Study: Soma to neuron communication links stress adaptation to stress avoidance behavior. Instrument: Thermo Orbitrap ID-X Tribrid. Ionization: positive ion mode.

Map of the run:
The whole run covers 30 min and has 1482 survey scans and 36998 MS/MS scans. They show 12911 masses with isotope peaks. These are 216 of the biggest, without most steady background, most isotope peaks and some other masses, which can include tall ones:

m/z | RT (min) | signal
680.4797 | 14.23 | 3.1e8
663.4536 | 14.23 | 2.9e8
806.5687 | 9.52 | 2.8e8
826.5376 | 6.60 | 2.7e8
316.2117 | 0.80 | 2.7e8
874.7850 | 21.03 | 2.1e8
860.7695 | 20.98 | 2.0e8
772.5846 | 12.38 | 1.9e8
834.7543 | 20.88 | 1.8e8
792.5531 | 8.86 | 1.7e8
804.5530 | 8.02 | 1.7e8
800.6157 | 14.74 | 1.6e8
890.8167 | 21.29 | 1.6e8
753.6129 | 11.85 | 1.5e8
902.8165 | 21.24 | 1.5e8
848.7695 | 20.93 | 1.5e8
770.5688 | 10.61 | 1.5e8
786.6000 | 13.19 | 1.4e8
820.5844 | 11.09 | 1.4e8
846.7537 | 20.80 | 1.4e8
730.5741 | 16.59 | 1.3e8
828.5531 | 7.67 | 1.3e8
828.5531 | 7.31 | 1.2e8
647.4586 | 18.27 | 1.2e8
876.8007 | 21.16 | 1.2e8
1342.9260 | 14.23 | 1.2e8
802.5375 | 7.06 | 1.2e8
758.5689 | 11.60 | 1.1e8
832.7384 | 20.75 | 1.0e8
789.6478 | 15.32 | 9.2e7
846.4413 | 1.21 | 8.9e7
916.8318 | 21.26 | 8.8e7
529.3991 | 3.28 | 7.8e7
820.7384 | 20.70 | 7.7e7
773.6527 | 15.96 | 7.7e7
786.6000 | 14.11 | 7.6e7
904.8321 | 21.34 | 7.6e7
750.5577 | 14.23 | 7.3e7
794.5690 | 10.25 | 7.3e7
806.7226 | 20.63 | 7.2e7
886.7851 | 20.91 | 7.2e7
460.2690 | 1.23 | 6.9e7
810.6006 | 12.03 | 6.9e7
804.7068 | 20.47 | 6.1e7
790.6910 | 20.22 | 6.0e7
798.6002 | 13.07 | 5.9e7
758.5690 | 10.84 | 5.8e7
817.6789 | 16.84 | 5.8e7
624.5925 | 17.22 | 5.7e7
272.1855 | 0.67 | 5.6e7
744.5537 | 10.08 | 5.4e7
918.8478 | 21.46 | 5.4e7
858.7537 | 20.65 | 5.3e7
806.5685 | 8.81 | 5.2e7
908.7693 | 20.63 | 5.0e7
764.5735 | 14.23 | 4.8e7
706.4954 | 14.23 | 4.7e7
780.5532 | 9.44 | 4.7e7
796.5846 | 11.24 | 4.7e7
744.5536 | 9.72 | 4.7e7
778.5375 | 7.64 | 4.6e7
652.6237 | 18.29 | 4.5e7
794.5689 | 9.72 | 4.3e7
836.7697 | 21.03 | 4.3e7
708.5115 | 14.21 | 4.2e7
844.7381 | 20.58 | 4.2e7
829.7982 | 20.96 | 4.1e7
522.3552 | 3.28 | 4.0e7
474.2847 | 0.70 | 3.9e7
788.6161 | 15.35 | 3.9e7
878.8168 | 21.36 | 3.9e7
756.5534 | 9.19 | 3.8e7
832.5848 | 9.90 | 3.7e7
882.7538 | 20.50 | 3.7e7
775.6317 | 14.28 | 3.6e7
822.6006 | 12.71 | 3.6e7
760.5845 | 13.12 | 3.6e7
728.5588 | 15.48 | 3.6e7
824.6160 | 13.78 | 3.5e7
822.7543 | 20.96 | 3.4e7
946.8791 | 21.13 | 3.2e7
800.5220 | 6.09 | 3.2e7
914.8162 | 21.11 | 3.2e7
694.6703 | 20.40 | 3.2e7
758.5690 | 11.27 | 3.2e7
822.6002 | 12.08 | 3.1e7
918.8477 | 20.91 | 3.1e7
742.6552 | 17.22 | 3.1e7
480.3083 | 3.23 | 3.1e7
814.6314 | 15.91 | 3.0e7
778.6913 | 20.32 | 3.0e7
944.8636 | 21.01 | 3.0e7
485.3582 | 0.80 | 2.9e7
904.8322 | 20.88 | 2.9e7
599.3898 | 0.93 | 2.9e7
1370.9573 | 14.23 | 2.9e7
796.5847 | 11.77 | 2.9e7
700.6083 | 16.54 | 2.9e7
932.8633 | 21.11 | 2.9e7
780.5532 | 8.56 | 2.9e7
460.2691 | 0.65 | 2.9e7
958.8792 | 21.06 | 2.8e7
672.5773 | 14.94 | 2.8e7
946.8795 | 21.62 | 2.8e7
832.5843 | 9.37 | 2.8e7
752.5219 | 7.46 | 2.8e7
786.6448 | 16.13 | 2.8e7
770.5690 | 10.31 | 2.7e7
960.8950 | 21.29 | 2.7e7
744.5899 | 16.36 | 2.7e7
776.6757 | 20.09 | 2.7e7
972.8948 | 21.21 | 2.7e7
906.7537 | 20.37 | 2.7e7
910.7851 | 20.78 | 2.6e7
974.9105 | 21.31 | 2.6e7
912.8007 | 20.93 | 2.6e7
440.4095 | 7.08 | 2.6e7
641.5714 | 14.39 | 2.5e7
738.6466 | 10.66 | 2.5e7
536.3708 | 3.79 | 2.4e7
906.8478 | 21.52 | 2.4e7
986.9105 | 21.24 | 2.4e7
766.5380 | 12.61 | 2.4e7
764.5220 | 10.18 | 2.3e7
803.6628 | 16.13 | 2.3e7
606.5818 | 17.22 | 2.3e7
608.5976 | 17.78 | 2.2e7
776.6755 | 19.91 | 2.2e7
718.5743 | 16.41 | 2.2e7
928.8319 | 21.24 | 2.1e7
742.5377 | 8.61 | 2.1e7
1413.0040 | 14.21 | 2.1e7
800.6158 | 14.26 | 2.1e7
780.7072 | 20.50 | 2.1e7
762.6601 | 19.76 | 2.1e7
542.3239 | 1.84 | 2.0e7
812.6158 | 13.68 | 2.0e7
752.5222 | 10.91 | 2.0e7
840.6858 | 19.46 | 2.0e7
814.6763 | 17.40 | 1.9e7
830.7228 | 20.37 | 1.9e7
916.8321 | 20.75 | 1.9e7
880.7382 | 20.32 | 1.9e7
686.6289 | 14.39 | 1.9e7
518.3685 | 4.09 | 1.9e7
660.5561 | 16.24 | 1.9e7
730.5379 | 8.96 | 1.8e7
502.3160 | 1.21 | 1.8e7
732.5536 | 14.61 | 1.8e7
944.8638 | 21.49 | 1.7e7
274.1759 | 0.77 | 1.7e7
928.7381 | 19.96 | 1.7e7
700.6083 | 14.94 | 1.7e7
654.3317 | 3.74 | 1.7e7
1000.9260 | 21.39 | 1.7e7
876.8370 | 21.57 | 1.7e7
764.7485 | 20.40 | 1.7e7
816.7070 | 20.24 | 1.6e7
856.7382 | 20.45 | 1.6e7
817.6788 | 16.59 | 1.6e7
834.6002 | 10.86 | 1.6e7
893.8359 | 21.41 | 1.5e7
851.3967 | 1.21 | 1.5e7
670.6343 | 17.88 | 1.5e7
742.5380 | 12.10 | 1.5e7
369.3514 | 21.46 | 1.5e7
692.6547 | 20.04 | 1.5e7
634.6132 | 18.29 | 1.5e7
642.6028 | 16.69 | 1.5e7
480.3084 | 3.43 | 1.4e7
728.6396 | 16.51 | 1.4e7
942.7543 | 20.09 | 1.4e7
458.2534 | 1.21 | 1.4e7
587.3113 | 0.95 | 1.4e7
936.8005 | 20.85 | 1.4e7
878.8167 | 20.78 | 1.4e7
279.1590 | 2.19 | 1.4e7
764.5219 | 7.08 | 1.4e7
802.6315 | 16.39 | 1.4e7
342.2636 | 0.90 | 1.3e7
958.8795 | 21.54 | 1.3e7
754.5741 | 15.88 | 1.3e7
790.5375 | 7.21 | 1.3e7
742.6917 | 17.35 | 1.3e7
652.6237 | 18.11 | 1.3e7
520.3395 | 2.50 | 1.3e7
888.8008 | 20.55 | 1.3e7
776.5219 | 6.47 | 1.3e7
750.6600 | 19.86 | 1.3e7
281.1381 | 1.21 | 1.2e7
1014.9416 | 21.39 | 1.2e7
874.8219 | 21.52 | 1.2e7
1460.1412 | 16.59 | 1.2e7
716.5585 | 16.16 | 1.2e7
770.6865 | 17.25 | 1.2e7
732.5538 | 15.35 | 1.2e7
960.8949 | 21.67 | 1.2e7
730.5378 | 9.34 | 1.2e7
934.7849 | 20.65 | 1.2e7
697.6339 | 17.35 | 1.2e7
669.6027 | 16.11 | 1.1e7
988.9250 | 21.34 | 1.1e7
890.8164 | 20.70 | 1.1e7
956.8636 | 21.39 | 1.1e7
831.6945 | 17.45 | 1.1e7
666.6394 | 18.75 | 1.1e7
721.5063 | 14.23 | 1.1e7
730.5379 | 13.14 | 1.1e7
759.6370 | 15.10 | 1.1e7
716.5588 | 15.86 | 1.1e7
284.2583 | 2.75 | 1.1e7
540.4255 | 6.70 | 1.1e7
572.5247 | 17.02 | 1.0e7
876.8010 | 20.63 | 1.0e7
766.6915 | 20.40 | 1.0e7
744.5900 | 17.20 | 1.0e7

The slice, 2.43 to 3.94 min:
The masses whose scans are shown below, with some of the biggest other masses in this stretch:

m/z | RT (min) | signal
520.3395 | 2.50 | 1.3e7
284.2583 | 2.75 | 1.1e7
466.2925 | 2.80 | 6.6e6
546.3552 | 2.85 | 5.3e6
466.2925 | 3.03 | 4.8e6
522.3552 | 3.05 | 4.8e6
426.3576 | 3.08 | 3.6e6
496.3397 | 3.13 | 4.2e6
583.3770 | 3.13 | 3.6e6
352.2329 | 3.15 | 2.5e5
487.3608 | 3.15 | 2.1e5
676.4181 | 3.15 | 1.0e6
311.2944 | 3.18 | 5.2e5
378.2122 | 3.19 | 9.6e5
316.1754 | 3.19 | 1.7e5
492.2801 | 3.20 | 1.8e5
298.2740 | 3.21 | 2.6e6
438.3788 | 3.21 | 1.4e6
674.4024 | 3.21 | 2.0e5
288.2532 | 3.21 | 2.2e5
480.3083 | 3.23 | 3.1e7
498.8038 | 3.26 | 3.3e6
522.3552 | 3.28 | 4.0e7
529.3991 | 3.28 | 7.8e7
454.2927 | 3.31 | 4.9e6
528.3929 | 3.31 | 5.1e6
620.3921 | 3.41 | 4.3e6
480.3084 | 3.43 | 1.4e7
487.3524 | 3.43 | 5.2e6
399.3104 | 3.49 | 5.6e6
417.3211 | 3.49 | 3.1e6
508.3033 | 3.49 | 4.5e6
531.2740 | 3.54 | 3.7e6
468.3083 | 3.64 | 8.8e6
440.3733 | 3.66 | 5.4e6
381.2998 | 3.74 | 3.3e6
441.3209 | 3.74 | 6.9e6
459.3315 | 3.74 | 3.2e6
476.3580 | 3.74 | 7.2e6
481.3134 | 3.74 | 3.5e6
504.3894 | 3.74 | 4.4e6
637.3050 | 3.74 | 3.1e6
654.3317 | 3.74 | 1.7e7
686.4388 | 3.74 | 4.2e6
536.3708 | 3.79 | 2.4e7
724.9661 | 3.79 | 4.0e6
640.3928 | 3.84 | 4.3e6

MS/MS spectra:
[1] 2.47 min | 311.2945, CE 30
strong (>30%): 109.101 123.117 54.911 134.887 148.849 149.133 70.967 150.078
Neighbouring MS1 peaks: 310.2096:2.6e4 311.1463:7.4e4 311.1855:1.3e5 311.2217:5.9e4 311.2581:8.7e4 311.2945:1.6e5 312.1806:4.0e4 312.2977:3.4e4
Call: Tentative composition C20H39O2+. Confidence 0.65. The spectrum may be mixed.
Peak formulas, by exact mass:
  109.101 C8H13+
  123.117 C9H15+ (C11H24O2 lost)
  149.133 C11H17+

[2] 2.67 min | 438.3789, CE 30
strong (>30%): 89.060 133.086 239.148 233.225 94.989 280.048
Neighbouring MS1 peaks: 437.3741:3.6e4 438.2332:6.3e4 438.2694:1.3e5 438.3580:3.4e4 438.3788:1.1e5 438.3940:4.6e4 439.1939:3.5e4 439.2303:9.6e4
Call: Tentative composition C23H52NO6+. Confidence 0.55. The spectrum may be mixed.
Peak formulas, by exact mass:
  233.225 C17H29+
  239.148 C10H23O6+ (C13H29N lost)
Possible structures for C23H48O6 [M+NH4]+ (probability):
  2-[2-[2-[2-(2-tridecoxyethoxy)ethoxy]ethoxy]ethoxy]ethanol, CCCCCCCCCCCCCOCCOCCOCCOCCOCCO: 10%
  something else: 90%

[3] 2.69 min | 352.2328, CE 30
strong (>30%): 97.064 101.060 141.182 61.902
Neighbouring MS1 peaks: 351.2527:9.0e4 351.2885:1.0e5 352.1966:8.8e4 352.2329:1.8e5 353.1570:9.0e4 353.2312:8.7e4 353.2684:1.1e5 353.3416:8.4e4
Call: Tentative composition C16H34NO7+. Confidence 0.59.
Peak formulas, by exact mass:
  97.064 C6H9O+
  101.060 C5H9O2+

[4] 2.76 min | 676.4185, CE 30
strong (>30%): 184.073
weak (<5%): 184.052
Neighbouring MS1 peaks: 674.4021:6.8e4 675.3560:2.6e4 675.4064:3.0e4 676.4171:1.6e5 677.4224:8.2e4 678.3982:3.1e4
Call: Likely the lipid PC 26:3;O2 (C34H62NO10P, [M+H]+). Confidence 0.86.
Peak formulas, by exact mass:
  184.073 C5H15NO4P+

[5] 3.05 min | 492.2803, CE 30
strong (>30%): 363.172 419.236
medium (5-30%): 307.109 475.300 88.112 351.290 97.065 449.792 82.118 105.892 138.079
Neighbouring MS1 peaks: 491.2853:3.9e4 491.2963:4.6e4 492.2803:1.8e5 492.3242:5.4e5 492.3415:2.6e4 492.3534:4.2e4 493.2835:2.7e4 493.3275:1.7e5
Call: Fragments with one fitting formula: 97.065 C6H9O+, 88.112 C5H14N+. Formula: undetermined. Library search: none. The spectrum may be mixed.

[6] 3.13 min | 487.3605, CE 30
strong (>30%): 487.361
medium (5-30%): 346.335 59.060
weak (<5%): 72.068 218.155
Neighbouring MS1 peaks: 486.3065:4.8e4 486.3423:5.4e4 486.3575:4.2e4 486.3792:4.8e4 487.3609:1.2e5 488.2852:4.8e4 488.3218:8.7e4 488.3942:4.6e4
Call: Composition C25H52NaO7+; not identified further. This ion alone may not settle the call.

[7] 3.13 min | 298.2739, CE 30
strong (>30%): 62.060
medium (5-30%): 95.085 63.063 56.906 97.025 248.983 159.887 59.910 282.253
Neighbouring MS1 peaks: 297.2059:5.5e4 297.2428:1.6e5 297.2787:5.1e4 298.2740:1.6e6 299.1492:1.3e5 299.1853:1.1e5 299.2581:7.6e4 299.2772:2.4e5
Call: Lipid: NAE 16:1 (C18H35NO2, [M+H]+).
Peak formulas, by exact mass:
  62.060 C2H8NO+
  95.085 C7H11+

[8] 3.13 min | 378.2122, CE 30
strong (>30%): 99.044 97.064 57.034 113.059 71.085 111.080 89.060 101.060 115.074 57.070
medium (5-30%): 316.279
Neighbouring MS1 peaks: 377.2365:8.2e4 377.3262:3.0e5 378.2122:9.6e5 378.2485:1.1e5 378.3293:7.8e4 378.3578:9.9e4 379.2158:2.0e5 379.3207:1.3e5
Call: Likely formula C17H28O8 ([M+NH4]+, ion C17H32NO8+). Confidence 0.88.
Peak formulas, by exact mass:
  57.034 C3H5O+
  57.070 C4H9+
  71.085 C5H11+
  89.060 C4H9O2+
  97.064 C6H9O+
  99.044 C5H7O2+
  101.060 C5H9O2+
  111.080 C7H11O+
  113.059 C6H9O2+
  115.074 C6H11O2+
Possible structures for C17H28O8 [M+NH4]+ (probability):
  C(OCC(COCC1CO1)(COCC1CO1)COCC1CO1)C1CO1: 28%
  CCC(=O)OCC(COC(=O)CC)(COC(=O)CC)COC(=O)CC: 5%
  something else: 67%

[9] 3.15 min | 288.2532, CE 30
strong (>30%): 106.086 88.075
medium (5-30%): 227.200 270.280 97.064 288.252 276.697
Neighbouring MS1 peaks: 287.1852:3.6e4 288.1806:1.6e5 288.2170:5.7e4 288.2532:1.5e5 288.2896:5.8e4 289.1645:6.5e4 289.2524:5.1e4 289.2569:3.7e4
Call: Lauryl diethanolamide, CCCCCCCCCCCC(=O)N(CCO)CCO or a close isomer (C16H33NO3, [M+H]+). Confidence 0.96. Class: Fatty Acyls.
Peak formulas, by exact mass:
  88.075 C4H10NO+
  97.064 C6H9O+
  106.086 C4H12NO2+ (C12H22O lost)
  227.200 C14H27O2+ (C2H7NO lost)
  288.252 C16H34NO3+ (precursor)
Possible structures for C16H33NO3 [M+H]+ (probability):
  Lauryl diethanolamide, CCCCCCCCCCCC(=O)N(CCO)CCO: 15%
  something else: 85%

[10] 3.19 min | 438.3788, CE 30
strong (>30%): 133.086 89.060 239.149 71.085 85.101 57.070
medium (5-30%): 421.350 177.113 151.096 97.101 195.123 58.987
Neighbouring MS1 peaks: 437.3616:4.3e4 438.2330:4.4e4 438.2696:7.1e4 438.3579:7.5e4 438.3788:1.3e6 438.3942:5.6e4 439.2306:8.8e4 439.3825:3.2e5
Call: Likely formula C23H48O6 ([M+NH4]+, ion C23H52NO6+). Confidence 0.99. Class: Organooxygen compounds.
Peak formulas, by exact mass:
  57.070 C4H9+
  71.085 C5H11+
  85.101 C6H13+
  97.101 C7H13+
  151.096 C6H15O4+
  195.123 C8H19O5+
  239.149 C10H23O6+ (C13H29N lost)
  421.350 C23H49O6+ (NH3 lost)

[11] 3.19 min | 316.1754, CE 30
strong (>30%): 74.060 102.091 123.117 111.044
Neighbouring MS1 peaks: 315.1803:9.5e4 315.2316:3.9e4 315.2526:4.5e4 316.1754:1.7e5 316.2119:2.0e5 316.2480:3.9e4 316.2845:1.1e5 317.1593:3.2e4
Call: Composition C15H26NO6+; not identified further. Confidence 0.90.
Peak formulas, by exact mass:
  74.060 C3H8NO+
  102.091 C5H12NO+
  111.044 C6H7O2+
  123.117 C9H15+ (C6H11NO6 lost)

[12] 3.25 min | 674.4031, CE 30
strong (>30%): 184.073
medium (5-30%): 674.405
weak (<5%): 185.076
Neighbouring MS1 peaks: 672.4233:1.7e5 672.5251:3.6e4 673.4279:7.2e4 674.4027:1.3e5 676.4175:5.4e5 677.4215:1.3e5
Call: Formula: undetermined. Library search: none.

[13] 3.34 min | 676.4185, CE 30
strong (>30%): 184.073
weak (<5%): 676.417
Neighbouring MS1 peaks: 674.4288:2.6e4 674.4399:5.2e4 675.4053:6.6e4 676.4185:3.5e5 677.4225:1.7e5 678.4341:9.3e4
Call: Likely the lipid PC 26:3;O2 (C34H62NO10P, [M+H]+). Confidence 0.87.
Peak formulas, by exact mass:
  184.073 C5H15NO4P+
  676.417 C34H63NO10P+ (precursor)

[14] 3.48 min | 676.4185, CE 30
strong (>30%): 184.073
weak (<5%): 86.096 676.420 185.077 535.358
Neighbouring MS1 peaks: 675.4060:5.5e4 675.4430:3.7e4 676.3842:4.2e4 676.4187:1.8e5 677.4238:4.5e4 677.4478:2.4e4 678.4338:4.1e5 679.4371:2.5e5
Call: Likely the lipid PC 26:3;O2 (C34H62NO10P, [M+H]+). Confidence 0.86.
Peak formulas, by exact mass:
  86.096 C5H12N+
  184.073 C5H15NO4P+
  676.420 C34H63NO10P+ (precursor)

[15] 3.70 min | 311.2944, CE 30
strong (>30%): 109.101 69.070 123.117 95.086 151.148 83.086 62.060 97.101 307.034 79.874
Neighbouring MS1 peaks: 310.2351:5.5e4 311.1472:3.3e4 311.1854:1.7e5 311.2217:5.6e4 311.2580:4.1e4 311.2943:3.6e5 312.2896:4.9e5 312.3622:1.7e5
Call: Composition C20H39O2+; not identified further. Confidence 0.95.
Peak formulas, by exact mass:
  69.070 C5H9+
  83.086 C6H11+
  95.086 C7H11+
  97.101 C7H13+
  109.101 C8H13+
  123.117 C9H15+ (C11H24O2 lost)
  151.148 C11H19+ (C9H20O2 lost)

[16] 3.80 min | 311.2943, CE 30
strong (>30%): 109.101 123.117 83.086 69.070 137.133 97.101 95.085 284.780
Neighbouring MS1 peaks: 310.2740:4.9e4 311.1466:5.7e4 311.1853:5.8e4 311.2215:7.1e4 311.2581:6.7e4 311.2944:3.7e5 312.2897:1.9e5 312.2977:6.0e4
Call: Composition C20H39O2+; not identified further. Confidence 0.97.
Peak formulas, by exact mass:
  69.070 C5H9+
  83.086 C6H11+
  95.085 C7H11+
  97.101 C7H13+
  109.101 C8H13+
  123.117 C9H15+ (C11H24O2 lost)
  137.133 C10H17+ (C10H22O2 lost)

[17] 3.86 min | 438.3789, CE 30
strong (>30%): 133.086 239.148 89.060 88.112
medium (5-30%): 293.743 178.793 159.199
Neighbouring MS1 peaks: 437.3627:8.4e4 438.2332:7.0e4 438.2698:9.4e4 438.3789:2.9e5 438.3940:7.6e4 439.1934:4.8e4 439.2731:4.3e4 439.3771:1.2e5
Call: Composition C23H52NO6+; not identified further. Confidence 0.97. Class: Organooxygen compounds.
Peak formulas, by exact mass:
  239.148 C10H23O6+ (C13H29N lost)

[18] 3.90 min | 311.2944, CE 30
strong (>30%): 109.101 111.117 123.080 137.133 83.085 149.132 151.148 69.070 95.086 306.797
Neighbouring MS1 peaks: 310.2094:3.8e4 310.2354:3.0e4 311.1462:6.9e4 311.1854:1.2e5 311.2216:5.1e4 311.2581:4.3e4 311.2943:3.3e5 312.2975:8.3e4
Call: Composition C20H39O2+; not identified further. Confidence 0.98.
Peak formulas, by exact mass:
  69.070 C5H9+
  83.085 C6H11+
  95.086 C7H11+
  109.101 C8H13+
  111.117 C8H15+
  123.080 C8H11O+
  137.133 C10H17+ (C10H22O2 lost)
  149.132 C11H17+
  151.148 C11H19+ (C9H20O2 lost)

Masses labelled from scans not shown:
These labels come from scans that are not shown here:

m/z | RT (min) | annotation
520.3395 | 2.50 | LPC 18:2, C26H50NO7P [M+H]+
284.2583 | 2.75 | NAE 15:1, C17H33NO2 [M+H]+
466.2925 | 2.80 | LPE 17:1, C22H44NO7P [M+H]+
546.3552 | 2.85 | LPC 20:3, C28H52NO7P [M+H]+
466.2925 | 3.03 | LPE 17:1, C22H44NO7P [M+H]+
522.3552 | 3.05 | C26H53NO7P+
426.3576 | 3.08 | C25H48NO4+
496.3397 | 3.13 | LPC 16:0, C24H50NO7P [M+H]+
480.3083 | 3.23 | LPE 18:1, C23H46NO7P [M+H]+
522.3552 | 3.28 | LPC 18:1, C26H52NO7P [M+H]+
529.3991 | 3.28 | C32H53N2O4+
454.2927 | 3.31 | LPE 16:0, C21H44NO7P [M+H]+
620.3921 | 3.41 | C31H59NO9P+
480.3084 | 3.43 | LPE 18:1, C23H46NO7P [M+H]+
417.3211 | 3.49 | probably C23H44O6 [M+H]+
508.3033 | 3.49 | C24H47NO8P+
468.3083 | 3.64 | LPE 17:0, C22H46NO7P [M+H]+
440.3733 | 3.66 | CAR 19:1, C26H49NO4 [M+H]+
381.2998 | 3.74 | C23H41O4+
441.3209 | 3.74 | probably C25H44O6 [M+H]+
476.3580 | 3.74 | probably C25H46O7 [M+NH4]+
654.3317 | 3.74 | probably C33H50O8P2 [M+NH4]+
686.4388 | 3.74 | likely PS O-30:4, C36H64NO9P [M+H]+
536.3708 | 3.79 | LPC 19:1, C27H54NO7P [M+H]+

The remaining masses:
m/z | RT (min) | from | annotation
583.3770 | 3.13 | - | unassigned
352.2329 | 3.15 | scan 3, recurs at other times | tentatively C16H34NO7+ (perhaps background, or a peak's tail)
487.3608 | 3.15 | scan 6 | probably C25H52NaO7+
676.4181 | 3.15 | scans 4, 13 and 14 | likely PC 26:3;O2, C34H62NO10P [M+H]+
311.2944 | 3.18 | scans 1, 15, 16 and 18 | tentatively C20H39O2+ (the spectrum may be mixed)
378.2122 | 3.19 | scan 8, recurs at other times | probably C17H28O8 [M+NH4]+ (perhaps background, or a peak's tail)
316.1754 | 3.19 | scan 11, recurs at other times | C15H26NO6+ (perhaps background, or a peak's tail)
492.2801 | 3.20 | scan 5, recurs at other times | unassigned (perhaps background, or a peak's tail)
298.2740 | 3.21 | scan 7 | NAE 16:1, C18H35NO2 [M+H]+
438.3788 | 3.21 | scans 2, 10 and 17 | probably C23H48O6 [M+NH4]+
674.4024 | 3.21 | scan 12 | unassigned
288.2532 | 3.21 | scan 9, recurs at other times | Lauryl diethanolamide or an isomer, C16H33NO3 [M+H]+, usually a lab contaminant (perhaps background, or a peak's tail)
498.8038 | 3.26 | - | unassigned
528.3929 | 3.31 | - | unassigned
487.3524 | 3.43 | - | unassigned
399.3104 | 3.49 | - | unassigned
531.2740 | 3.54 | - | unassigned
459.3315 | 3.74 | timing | probably [M+H]+ of the molecule that gives 476.3580 (C25H46O7)
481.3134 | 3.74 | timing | probably [M+Na]+ of the molecule that gives 476.3580 (C25H46O7)
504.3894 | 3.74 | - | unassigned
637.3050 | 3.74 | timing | probably [M+H]+ of the molecule that gives 654.3317 (C33H50O8P2)
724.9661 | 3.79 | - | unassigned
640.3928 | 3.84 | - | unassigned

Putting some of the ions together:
- At 3.74 min, 2 masses probably come from one molecule, C33H50O8P2: 654.3317 [M+NH4]+ and 637.3050 [M+H]+.
- At 3.74 min, 3 masses probably come from one molecule, C25H46O7: 476.3580 [M+NH4]+, 459.3315 [M+H]+ and 481.3134 [M+Na]+.